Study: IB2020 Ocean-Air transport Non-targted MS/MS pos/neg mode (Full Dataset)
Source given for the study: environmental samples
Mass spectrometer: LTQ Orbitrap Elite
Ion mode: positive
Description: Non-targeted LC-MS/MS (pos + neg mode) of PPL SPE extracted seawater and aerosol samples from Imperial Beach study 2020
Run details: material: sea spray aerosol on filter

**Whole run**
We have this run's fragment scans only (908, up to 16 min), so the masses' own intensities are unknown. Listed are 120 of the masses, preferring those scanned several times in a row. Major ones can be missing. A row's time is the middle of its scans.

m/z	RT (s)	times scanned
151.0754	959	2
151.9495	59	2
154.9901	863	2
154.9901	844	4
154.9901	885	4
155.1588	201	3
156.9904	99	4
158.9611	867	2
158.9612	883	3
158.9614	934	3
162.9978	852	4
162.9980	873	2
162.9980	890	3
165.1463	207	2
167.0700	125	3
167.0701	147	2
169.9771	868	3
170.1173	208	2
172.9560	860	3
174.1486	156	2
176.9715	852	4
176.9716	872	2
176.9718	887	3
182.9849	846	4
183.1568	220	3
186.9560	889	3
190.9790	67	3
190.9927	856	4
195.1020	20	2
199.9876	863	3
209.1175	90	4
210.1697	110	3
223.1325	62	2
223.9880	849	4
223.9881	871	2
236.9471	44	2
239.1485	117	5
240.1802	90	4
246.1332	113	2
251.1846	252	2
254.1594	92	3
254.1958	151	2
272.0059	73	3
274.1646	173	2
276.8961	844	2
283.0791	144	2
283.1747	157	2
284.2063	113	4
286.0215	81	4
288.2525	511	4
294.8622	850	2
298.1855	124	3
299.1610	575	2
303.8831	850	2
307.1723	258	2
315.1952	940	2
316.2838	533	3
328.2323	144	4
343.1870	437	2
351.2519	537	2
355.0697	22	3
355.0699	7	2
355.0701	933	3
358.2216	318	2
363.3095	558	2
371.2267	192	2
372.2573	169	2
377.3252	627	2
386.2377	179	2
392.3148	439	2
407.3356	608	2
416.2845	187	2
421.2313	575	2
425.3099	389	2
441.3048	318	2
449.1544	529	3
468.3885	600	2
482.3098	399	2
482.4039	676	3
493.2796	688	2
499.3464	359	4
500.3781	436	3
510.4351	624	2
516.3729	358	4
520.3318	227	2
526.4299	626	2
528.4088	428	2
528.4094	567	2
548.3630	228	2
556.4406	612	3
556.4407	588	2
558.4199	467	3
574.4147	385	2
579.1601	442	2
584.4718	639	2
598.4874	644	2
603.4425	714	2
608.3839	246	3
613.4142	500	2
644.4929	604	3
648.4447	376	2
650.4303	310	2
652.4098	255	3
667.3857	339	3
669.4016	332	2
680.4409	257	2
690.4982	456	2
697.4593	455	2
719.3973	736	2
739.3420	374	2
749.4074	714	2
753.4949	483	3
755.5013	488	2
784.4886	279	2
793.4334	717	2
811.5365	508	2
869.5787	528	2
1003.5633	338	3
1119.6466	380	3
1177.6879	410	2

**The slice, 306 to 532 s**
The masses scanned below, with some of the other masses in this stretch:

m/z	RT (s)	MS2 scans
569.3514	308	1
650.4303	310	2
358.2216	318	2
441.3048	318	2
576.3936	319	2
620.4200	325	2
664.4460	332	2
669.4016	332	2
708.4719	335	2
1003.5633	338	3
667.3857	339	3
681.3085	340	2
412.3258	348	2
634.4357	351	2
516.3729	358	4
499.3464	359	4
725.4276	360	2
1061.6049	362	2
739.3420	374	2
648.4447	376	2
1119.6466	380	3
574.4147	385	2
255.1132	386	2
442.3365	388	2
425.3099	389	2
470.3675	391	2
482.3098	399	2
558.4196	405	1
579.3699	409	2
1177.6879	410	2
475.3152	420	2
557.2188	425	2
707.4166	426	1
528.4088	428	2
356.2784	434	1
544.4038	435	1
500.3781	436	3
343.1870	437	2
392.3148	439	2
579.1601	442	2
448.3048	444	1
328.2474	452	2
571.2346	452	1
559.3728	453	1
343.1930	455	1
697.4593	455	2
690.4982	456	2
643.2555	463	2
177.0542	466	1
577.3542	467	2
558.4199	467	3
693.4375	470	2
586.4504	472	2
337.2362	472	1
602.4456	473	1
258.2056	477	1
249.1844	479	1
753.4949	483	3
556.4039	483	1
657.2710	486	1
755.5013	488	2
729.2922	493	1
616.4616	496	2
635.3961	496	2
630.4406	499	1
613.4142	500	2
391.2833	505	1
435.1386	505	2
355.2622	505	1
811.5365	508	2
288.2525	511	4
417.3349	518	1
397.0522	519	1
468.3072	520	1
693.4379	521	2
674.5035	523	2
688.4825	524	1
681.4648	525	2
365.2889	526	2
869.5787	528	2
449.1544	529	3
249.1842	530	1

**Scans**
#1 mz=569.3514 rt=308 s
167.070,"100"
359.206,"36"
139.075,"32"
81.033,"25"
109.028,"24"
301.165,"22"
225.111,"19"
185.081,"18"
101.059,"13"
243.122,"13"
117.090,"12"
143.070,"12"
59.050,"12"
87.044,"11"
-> By mass alone: 167.070 C9H11O3+, 143.070 C7H11O3+, 139.075 C8H11O2+, 117.090 C6H13O2+, 109.028 C6H5O2+, 101.059 C5H9O2+, 87.044 C4H7O2+, 81.033 C5H5O+.

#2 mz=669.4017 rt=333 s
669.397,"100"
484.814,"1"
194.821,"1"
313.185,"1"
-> The ion is C30H62NaO14+. Another ion of the same compound would help confirm this.

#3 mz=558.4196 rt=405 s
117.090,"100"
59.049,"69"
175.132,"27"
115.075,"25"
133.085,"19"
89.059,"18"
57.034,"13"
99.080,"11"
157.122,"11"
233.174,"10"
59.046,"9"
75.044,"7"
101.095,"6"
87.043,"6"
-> [M+NH4]+ of C27H56O10; best candidate, uncertain: PPG (9), CC(O)COC(C)COC(C)COC(C)COC(C)COC(C)COC(C)COC(C)COC(C)CO. Likely class: Organooxygen compounds.
Possible structures for C27H56O10 [M+NH4]+ (probability):
  PPG (9), CC(O)COC(C)COC(C)COC(C)COC(C)COC(C)COC(C)COC(C)COC(C)CO: 67%
  none of these: 33%
Peak formulas, by exact mass:
  57.034: C3H5O+
  59.049: C3H7O+
  75.044: C3H7O2+
  87.043: C4H7O2+
  89.059: C4H9O2+
  99.080: C6H11O+
  101.095: C6H13O+
  115.075: C6H11O2+
  117.090: C6H13O2+
  133.085: C6H13O3+
  157.122: C9H17O2+
  175.132: C9H19O3+
  233.174: C12H25O4+

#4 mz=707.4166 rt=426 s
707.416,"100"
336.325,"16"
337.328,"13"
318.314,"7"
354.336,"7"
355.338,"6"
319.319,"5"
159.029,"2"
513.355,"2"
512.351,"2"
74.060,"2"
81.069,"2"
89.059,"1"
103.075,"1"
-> By mass alone: 103.075 C5H11O2+, 89.059 C4H9O2+, 81.069 C6H9+, 74.060 C3H8NO+.

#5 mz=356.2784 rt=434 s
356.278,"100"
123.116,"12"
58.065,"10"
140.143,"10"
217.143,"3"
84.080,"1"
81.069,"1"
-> The ion is C20H38NO4+. Likely class: Fatty Acyls.
Peak formulas, by exact mass:
  58.065: C3H8N+
  81.069: C6H9+
  84.080: C5H10N+
  123.116: C9H15+
  140.143: C9H18N+
  217.143: C11H21O4+
  356.278: C20H38NO4+ precursor

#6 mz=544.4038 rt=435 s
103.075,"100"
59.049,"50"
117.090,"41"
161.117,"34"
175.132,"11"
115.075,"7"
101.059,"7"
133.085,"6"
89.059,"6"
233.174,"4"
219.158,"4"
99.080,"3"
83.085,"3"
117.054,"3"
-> Ion C26H58NO10+, likely [M+NH4]+ of C26H54O10; structure open. Likely class: Organooxygen compounds.
Peak formulas, by exact mass:
  59.049: C3H7O+
  89.059: C4H9O2+
  101.059: C5H9O2+
  103.075: C5H11O2+
  115.075: C6H11O2+
  117.090: C6H13O2+
  133.085: C6H13O3+
  161.117: C8H17O3+
  175.132: C9H19O3+
  219.158: C11H23O4+
  233.174: C12H25O4+

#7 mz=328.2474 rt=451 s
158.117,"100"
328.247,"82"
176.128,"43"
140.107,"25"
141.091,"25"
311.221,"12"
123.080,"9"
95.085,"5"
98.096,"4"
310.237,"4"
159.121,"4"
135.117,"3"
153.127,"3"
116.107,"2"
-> Level 3: C18H33NO4 | [M+H]+ | CC(C)CC1NC(=O)CCCCCCCC(C)OC(=O)CC1O or isomer.
Peak formulas, by exact mass:
  116.107: C6H14NO+
  123.080: C8H11O+
  135.117: C10H15+
  140.107: C8H14NO+
  158.117: C8H16NO2+
  176.128: C8H18NO3+
  310.237: C18H32NO3+ loss of H2O
  328.247: C18H34NO4+ precursor

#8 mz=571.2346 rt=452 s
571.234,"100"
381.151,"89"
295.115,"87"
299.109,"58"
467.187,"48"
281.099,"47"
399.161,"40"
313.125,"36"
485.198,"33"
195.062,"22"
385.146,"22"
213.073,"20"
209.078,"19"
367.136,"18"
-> Ion C25H40NaO13+, likely [M+Na]+ of C25H40O13; structure open. Likely class: Carboxylic acids and derivatives.
Possible structures for C25H40O13 [M+Na]+ (probability):
  COC(=O)CC(C)OC(=O)CC(C)OC(=O)CC(C)OC(=O)CC(C)OC(=O)CC(C)OC(=O)CC(C)O (in silico): 18%
  CCC(O)C(=O)OC(CC)C(=O)OC(CC)C(=O)OC(CC)C(=O)OC(CC)C(=O)OC(CC)C(=O)OC: 4%
  none of these: 78%
Peak formulas, by exact mass:
  195.062: C8H12NaO4+
  209.078: C9H14NaO4+
  213.073: C8H14NaO5+
  281.099: C12H18NaO6+
  295.115: C13H20NaO6+
  299.109: C12H20NaO7+
  313.125: C13H22NaO7+
  367.136: C16H24NaO8+
  381.151: C17H26NaO8+
  385.146: C16H26NaO9+
  399.161: C17H28NaO9+
  467.187: C21H32NaO10+
  485.198: C21H34NaO11+ loss of C4H6O2
  571.234: C25H40NaO13+ precursor

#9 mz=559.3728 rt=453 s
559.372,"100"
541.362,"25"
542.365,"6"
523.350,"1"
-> Tentative composition C32H51N2O6+.
Possible structures for C32H50N2O6 [M+H]+ (probability):
  CC1CC(C)CC(C)C(O)C(C#N)=CC=CCC(C2CCCC2C(=O)N2CCOCC2)OC(=O)CC(O)C(C)C1: 12%
  CC1(C)CC(C(CC(=O)O)NC(=O)CON=C2C=C3CCC4C(CCC5(C)C4CCC5(C)O)C3(C)CC2)CCO1: 4%
  none of these: 84%
Peak formulas, by exact mass:
  541.362: C32H49N2O5+ loss of H2O
  559.372: C32H51N2O6+ precursor

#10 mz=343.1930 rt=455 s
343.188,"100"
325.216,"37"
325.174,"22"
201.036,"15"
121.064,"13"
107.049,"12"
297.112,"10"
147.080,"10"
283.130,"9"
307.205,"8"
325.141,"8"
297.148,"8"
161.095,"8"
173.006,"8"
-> By mass alone: 121.064 C8H9O+, 107.049 C7H7O+.

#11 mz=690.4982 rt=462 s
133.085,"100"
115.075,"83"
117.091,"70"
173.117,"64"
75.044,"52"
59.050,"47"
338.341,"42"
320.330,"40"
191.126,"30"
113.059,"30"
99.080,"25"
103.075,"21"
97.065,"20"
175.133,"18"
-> The ion is C33H72NO13+.
Peak formulas, by exact mass:
  59.050: C3H7O+
  75.044: C3H7O2+
  97.065: C6H9O+
  99.080: C6H11O+
  103.075: C5H11O2+
  113.059: C6H9O2+
  115.075: C6H11O2+
  117.091: C6H13O2+
  133.085: C6H13O3+
  173.117: C9H17O3+
  175.133: C9H19O3+
  191.126: C9H19O4+
  320.330: C22H42N+
  338.341: C22H44NO+

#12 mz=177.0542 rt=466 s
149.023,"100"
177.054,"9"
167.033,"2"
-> The ion is C10H9O3+.
Possible structures for C10H10O4 [M+H-H2O]+ (probability):
  Monoethyl phthalate, CCOC(=O)c1ccccc1C(=O)O: 35%
  none of these: 65%
Peak formulas, by exact mass:
  149.023: C8H5O3+ loss of C2H4
  177.054: C10H9O3+ precursor

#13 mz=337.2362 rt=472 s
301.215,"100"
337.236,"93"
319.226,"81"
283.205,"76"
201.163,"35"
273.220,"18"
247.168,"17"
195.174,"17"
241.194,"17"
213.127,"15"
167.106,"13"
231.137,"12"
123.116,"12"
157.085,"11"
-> The ion is C20H33O4+.
Peak formulas, by exact mass:
  123.116: C9H15+
  157.085: C8H13O3+
  167.106: C10H15O2+
  195.174: C13H23O+
  201.163: C15H21+
  241.194: C18H25+
  247.168: C16H23O2+ loss of C4H10O2
  273.220: C19H29O+ loss of CH2O2 + H2O
  283.205: C20H27O+ loss of 3 H2O
  301.215: C20H29O2+ loss of 2 H2O
  319.226: C20H31O3+ loss of H2O
  337.236: C20H33O4+ precursor

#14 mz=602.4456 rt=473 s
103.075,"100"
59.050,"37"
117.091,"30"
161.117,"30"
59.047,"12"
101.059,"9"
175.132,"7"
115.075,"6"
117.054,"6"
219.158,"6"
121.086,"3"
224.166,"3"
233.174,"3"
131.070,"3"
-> Ion C29H64NO11+, likely [M+NH4]+ of C29H60O11; structure open. Likely class: Organooxygen compounds.
Peak formulas, by exact mass:
  59.050: C3H7O+
  101.059: C5H9O2+
  103.075: C5H11O2+
  115.075: C6H11O2+
  117.054: C5H9O3+
  117.091: C6H13O2+
  161.117: C8H17O3+
  175.132: C9H19O3+
  219.158: C11H23O4+

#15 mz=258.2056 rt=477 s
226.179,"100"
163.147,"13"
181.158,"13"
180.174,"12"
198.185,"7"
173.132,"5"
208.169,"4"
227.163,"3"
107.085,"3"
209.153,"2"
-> Ion C14H28NO3+, likely [M+H]+ of C14H27NO3; structure open. Likely class: Fatty Acyls.
Possible structures for C14H27NO3 [M+H]+ (probability):
  COC(=O)CCCCCCCCCCCC(N)=O (in silico): 8%
  14-amino-14-oxotetradecanoic acid, NC(=O)CCCCCCCCCCCCC(=O)O (in silico): 3%
  none of these: 89%
Peak formulas, by exact mass:
  163.147: C12H19+
  173.132: C13H17+
  180.174: C12H22N+ loss of C2H6O3
  181.158: C12H21O+ loss of C2H7NO2
  198.185: C12H24NO+ loss of C2H4O2
  208.169: C13H22NO+
  226.179: C13H24NO2+ loss of CH4O

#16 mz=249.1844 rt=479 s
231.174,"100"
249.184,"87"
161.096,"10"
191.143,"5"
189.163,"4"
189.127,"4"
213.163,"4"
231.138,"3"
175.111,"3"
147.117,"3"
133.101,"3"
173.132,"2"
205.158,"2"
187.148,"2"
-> Ion C16H25O2+, likely [M+H]+ of C16H24O2; structure open.
Possible structures for C16H24O2 [M+H]+ (probability):
  CC1=C2CC3CC(CO)C(C)C2(CC1=O)C3(C)C: 13%
  CCCC1CCC2=C(CCC3(C)C2=CCC3O)O1: 8%
  CC1(C)CCCC2(C)C1=CC(=O)C1(C)OCCC21: 4%
  none of these: 75%
Peak formulas, by exact mass:
  161.096: C11H13O+ loss of C5H12O
  189.127: C13H17O+ loss of C3H8O
  189.163: C14H21+ loss of C2H4O2
  191.143: C13H19O+ loss of C3H6O
  231.174: C16H23O+ loss of H2O
  249.184: C16H25O2+ precursor

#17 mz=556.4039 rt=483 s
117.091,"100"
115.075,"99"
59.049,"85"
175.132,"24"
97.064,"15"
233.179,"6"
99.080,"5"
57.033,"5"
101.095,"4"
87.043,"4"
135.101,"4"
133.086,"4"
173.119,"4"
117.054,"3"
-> Ion C27H58NO10+, likely [M+NH4]+ of C27H54O10; structure open. Likely class: Organooxygen compounds.
Possible structures for C27H54O10 [M+NH4]+ (probability):
  CC(O)COC(C)COC(C)COC(C)COC(C)COC(C)COC(C)COC(C)COCC1CO1 (in silico): 11%
  CC(CO)OCC(C)OCC(C)OCC(C)OCC(C)OCC(C)OCC(C)OCC(C)OCC1CO1 (in silico): 3%
  none of these: 86%
Peak formulas, by exact mass:
  57.033: C3H5O+
  59.049: C3H7O+
  87.043: C4H7O2+
  97.064: C6H9O+
  99.080: C6H11O+
  101.095: C6H13O+
  115.075: C6H11O2+
  117.091: C6H13O2+
  175.132: C9H19O3+

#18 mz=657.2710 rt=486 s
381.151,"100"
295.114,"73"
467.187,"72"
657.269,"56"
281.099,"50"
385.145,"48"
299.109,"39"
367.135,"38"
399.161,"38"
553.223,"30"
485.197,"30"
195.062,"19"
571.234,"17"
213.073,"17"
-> The ion is C29H46NaO15+. Likely class: Carboxylic acids and derivatives.
Peak formulas, by exact mass:
  195.062: C8H12NaO4+
  213.073: C8H14NaO5+
  281.099: C12H18NaO6+
  295.114: C13H20NaO6+
  299.109: C12H20NaO7+
  367.135: C16H24NaO8+
  381.151: C17H26NaO8+
  385.145: C16H26NaO9+
  399.161: C17H28NaO9+
  467.187: C21H32NaO10+
  485.197: C21H34NaO11+
  553.223: C25H38NaO12+
  571.234: C25H40NaO13+ loss of C4H6O2
  657.269: C29H46NaO15+ precursor

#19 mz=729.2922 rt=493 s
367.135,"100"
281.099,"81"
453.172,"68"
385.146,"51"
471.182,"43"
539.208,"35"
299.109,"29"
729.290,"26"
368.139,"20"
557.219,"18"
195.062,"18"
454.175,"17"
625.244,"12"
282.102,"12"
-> Ion C32H50NaO17+, likely [M+Na]+ of C32H50O17; structure open. Likely class: Carboxylic acids and derivatives.
Possible structures for C32H50O17 [M+Na]+ (probability):
  CC(O)CC(=O)OC(C)CC(=O)OC(C)CC(=O)OC(C)CC(=O)OC(C)CC(=O)OC(C)CC(=O)OC(C)CC(=O)OC(C)CC(=O)O (in silico): 23%
  none of these: 77%
Peak formulas, by exact mass:
  195.062: C8H12NaO4+
  281.099: C12H18NaO6+
  299.109: C12H20NaO7+
  367.135: C16H24NaO8+
  385.146: C16H26NaO9+
  453.172: C20H30NaO10+
  471.182: C20H32NaO11+
  539.208: C24H36NaO12+
  557.219: C24H38NaO13+
  625.244: C28H42NaO14+
  729.290: C32H50NaO17+ precursor

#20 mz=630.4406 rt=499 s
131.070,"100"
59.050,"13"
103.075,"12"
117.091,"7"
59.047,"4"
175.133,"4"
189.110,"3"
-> Ion C30H64NO12+, likely [M+NH4]+ of C30H60O12; structure open.
Possible structures for C30H60O12 [M+NH4]+ (probability):
  CC(O)COC(C)COC(C)COC(C)COC(C)COC(C)COC(C)COC(C)COC(C)COC(C)C(=O)O (in silico): 9%
  CC(O)COC(C)COC(C)COC(C)COC(C)COC(C)COC(C)COC(C)COC(C)COCCC(=O)O: 6%
  none of these: 85%
Peak formulas, by exact mass:
  59.050: C3H7O+
  103.075: C5H11O2+
  117.091: C6H13O2+
  131.070: C6H11O3+

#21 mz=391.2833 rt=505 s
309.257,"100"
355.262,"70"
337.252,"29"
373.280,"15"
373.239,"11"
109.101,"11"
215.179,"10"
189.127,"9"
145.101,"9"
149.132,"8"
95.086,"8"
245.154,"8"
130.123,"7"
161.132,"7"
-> Formula C24H38O4, ion [M+H]+. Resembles 12-Ketolithocholic acid (CC(CCC(=O)O)C1CCC2C3CCC4CC(O)CCC4(C)C3CC(=O)C12C) but not peak for peak; possibly an isomer. Compound class: Steroids and steroid derivatives.
Peak formulas, by exact mass:
  95.086: C7H11+
  109.101: C8H13+
  145.101: C11H13+
  149.132: C11H17+
  161.132: C12H17+
  215.179: C16H23+
  309.257: C23H33+
  337.252: C24H33O+ loss of 3 H2O
  355.262: C24H35O2+ loss of 2 H2O

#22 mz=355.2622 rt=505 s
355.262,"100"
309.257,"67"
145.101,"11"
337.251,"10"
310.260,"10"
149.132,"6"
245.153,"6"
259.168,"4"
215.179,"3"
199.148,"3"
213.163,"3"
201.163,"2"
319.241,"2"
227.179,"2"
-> Appears at about the same time as scan 21, and the two masses fit one molecule, C24H38O4, as [M+H]+ there and [M+H-2H2O]+ here. The ion is then C24H35O2+.
Peak formulas, by exact mass:
  145.101: C11H13+
  149.132: C11H17+
  199.148: C15H19+
  215.179: C16H23+
  245.153: C16H21O2+
  259.168: C17H23O2+ loss of C7H12
  309.257: C23H33+ loss of CH2O2
  337.251: C24H33O+ loss of H2O
  355.262: C24H35O2+ precursor

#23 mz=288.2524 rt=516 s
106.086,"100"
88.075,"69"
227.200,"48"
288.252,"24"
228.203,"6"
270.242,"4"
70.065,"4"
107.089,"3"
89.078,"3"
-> [M+H]+ of Lauryl diethanolamide (C16H33NO3); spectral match. CCCCCCCCCCCC(=O)N(CCO)CCO Chain, branch and double-bond positions are not determined. Class: Fatty Acyls.
Peak formulas, by exact mass:
  70.065: C4H8N+
  88.075: C4H10NO+
  106.086: C4H12NO2+
  227.200: C14H27O2+ loss of C2H7NO
  270.242: C16H32NO2+ loss of H2O
  288.252: C16H34NO3+ precursor

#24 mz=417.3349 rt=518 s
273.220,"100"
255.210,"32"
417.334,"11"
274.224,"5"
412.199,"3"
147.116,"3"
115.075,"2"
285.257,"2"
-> Putatively Tigogenin (C27H44O3, [M+H]+): C1(C)C2C(CC3C4CCC5CC(O)CCC5(C)C4CCC32C)OC12CCC(C)CO2. (Lipids and lipid-like molecules / Prenol lipids).
Peak formulas, by exact mass:
  115.075: C6H11O2+
  147.116: C11H15+
  255.210: C19H27+
  273.220: C19H29O+
  285.257: C21H33+
  417.334: C27H45O3+ precursor

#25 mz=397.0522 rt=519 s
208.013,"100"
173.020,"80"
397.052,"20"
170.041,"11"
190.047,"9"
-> Fluopyram, O=C(NCCc1ncc(C(F)(F)F)cc1Cl)c1ccccc1C(F)(F)F; C16H11ClF6N2O, [M+H]+. No standard was run. Likely class: Benzene and substituted derivatives.
Possible structures for C16H11ClF6N2O [M+H]+ (probability):
  Fluopyram, O=C(NCCc1ncc(C(F)(F)F)cc1Cl)c1ccccc1C(F)(F)F: 94%
  none of these: 6%
Peak formulas, by exact mass:
  170.041: C8H6F2NO+
  173.020: C8H4F3O+ (piece *C(=O)c1ccccc1C(F)(F)F)
  190.047: C8H7F3NO+ (piece *NC(=O)c1ccccc1C(F)(F)F)
  208.013: C8H6ClF3N+ (piece *CCc1ncc(C(F)(F)F)cc1Cl)
  397.052: C16H12ClF6N2O+ precursor

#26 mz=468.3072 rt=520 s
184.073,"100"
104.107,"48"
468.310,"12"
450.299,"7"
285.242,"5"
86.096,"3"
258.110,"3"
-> lysophosphatidylcholine; LPC 14:0; C22H46NO7P; [M+H]+.
Peak formulas, by exact mass:
  104.107: C5H14NO+
  184.073: C5H15NO4P+
  285.242: C17H33O3+
  468.310: C22H47NO7P+ precursor

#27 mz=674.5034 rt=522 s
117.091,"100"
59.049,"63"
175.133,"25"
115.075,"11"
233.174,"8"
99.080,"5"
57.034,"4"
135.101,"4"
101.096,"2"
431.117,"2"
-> PPG (11), CC(O)COC(C)COC(C)COC(C)COC(C)COC(C)COC(C)COC(C)COC(C)COC(C)COC(C)CO; C33H68O12, [M+NH4]+. No standard was run. Likely class: Organooxygen compounds.
Possible structures for C33H68O12 [M+NH4]+ (probability):
  PPG (11), CC(O)COC(C)COC(C)COC(C)COC(C)COC(C)COC(C)COC(C)COC(C)COC(C)COC(C)CO: 92%
  none of these: 8%
Peak formulas, by exact mass:
  59.049: C3H7O+
  99.080: C6H11O+
  115.075: C6H11O2+
  117.091: C6H13O2+
  175.133: C9H19O3+
  233.174: C12H25O4+

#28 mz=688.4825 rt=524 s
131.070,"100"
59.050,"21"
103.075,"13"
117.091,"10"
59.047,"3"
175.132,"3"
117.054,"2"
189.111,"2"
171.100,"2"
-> Ion C33H70NO13+, likely [M+NH4]+ of C33H66O13; structure open.
Possible structures for C33H66O13 [M+NH4]+ (probability):
  CC(O)COC(C)COC(C)COC(C)COC(C)COC(C)COC(C)COC(C)COC(C)COC(C)COC(C)C(=O)O (in silico): 12%
  CC(O)COC(C)COC(C)COC(C)COC(C)COC(C)COC(C)COC(C)COC(C)COC(C)COCCC(=O)O: 6%
  none of these: 82%
Peak formulas, by exact mass:
  59.050: C3H7O+
  103.075: C5H11O2+
  117.091: C6H13O2+
  131.070: C6H11O3+

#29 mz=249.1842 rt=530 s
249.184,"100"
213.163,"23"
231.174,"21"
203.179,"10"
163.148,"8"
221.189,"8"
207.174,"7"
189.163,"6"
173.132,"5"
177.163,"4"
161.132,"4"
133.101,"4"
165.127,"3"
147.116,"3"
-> The ion is C16H25O2+.
Peak formulas, by exact mass:
  133.101: C10H13+
  147.116: C11H15+
  161.132: C12H17+ loss of C4H8O2
  163.148: C12H19+ loss of C4H6O2
  165.127: C11H17O+ loss of C5H8O
  173.132: C13H17+ loss of C3H8O2
  177.163: C13H21+ loss of C3H4O2
  189.163: C14H21+ loss of C2H4O2
  203.179: C15H23+ loss of CH2O2
  207.174: C14H23O+ loss of C2H2O
  213.163: C16H21+ loss of 2 H2O
  221.189: C15H25O+ loss of CO
  231.174: C16H23O+ loss of H2O
  249.184: C16H25O2+ precursor

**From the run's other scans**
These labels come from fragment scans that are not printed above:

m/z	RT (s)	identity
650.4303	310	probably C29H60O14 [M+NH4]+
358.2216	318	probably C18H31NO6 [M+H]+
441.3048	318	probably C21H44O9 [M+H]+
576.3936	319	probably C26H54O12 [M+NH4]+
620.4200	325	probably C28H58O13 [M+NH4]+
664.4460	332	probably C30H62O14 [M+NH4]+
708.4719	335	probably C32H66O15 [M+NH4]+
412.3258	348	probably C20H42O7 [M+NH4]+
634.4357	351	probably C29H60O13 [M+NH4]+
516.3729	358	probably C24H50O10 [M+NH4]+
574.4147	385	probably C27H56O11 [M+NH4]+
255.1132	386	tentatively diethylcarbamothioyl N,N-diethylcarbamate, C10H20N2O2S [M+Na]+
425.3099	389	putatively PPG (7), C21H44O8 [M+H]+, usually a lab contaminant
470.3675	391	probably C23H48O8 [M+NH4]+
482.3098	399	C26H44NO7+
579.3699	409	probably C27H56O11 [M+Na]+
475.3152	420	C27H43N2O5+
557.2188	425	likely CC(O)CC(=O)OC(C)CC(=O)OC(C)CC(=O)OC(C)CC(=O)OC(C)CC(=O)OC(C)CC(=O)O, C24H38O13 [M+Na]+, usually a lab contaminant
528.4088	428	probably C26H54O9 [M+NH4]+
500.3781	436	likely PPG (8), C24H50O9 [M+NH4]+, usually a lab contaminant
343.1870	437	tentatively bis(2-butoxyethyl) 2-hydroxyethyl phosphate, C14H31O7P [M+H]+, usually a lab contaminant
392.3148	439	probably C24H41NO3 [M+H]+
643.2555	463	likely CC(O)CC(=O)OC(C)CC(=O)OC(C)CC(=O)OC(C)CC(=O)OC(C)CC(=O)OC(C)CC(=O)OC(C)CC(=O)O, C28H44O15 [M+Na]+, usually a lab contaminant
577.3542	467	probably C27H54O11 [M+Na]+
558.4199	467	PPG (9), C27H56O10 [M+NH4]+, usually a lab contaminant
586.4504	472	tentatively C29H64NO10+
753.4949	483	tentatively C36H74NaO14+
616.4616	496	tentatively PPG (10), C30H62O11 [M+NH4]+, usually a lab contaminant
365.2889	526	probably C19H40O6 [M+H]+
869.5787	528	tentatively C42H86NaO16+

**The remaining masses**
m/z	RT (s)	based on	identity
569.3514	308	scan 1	unknown
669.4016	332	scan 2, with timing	probably [M+Na]+ of the molecule that gives 664.4460 (C30H62O14)
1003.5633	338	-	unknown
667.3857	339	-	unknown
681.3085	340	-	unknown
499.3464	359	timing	probably [M+H]+ of the molecule that gives 516.3729 (C24H50O10)
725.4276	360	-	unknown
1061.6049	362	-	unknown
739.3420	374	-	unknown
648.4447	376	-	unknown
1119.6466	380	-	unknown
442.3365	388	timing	probably [M+NH4]+ of the molecule that gives 425.3099 (putatively PPG (7)), usually a lab contaminant
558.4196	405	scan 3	tentatively PPG (9), C27H56O10 [M+NH4]+, usually a lab contaminant
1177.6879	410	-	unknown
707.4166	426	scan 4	unknown
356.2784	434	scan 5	C20H38NO4+
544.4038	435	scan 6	probably C26H54O10 [M+NH4]+
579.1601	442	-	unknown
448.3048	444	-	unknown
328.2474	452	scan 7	tentatively CC(C)CC1NC(=O)CCCCCCCC(C)OC(=O)CC1O or an isomer, C18H33NO4 [M+H]+
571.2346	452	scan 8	probably C25H40O13 [M+Na]+
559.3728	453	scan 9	tentatively C32H51N2O6+
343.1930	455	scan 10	unknown
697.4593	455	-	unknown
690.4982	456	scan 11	C33H72NO13+
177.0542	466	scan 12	C10H9O3+
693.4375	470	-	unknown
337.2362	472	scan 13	C20H33O4+
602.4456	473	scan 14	probably C29H60O11 [M+NH4]+
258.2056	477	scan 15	probably C14H27NO3 [M+H]+
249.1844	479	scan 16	probably C16H24O2 [M+H]+
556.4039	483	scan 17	probably C27H54O10 [M+NH4]+
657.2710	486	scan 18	C29H46NaO15+
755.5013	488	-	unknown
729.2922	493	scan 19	probably C32H50O17 [M+Na]+
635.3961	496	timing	probably [M+Na]+ of the molecule that gives 630.4406 (C30H60O12)
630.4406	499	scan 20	probably C30H60O12 [M+NH4]+
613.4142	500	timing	probably [M+H]+ of the molecule that gives 630.4406 (C30H60O12)
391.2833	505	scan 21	tentatively 12-Ketolithocholic acid or an isomer, C24H38O4 [M+H]+
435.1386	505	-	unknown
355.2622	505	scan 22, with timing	probably [M+H-2H2O]+ of the molecule that gives 391.2833 (tentatively 12-Ketolithocholic acid or an isomer)
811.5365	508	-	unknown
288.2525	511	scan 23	putatively Lauryl diethanolamide or an isomer, C16H33NO3 [M+H]+, usually a lab contaminant
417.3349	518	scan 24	putatively Tigogenin, C27H44O3 [M+H]+
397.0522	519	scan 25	Fluopyram, C16H11ClF6N2O [M+H]+
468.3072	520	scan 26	LPC 14:0, C22H46NO7P [M+H]+
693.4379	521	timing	probably [M+Na]+ of the molecule that gives 688.4825 (C33H66O13)
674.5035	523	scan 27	PPG (11), C33H68O12 [M+NH4]+, usually a lab contaminant
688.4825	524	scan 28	probably C33H66O13 [M+NH4]+
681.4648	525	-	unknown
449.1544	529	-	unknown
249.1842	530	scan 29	C16H25O2+

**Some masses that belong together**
- At 332 s, 2 masses probably come from one molecule, C30H62O14: 664.4460 [M+NH4]+ and 669.4016 [M+Na]+.
- At 358 s, 2 masses probably come from one molecule, C24H50O10: 516.3729 [M+NH4]+ and 499.3464 [M+H]+.
- At 389 s, 2 masses probably come from one molecule, putatively PPG (7) (C21H44O8), usually a lab contaminant: 425.3099 [M+H]+ and 442.3365 [M+NH4]+.
- At 499 s, 3 masses probably come from one molecule, C30H60O12: 630.4406 [M+NH4]+, 613.4142 [M+H]+ and 635.3961 [M+Na]+.
- At 505 s, 2 masses probably come from one molecule, tentatively 12-Ketolithocholic acid or an isomer (C24H38O4): 391.2833 [M+H]+ and 355.2622 [M+H-2H2O]+.
- At 524 s, 2 masses probably come from one molecule, C33H66O13: 688.4825 [M+NH4]+ and 693.4379 [M+Na]+.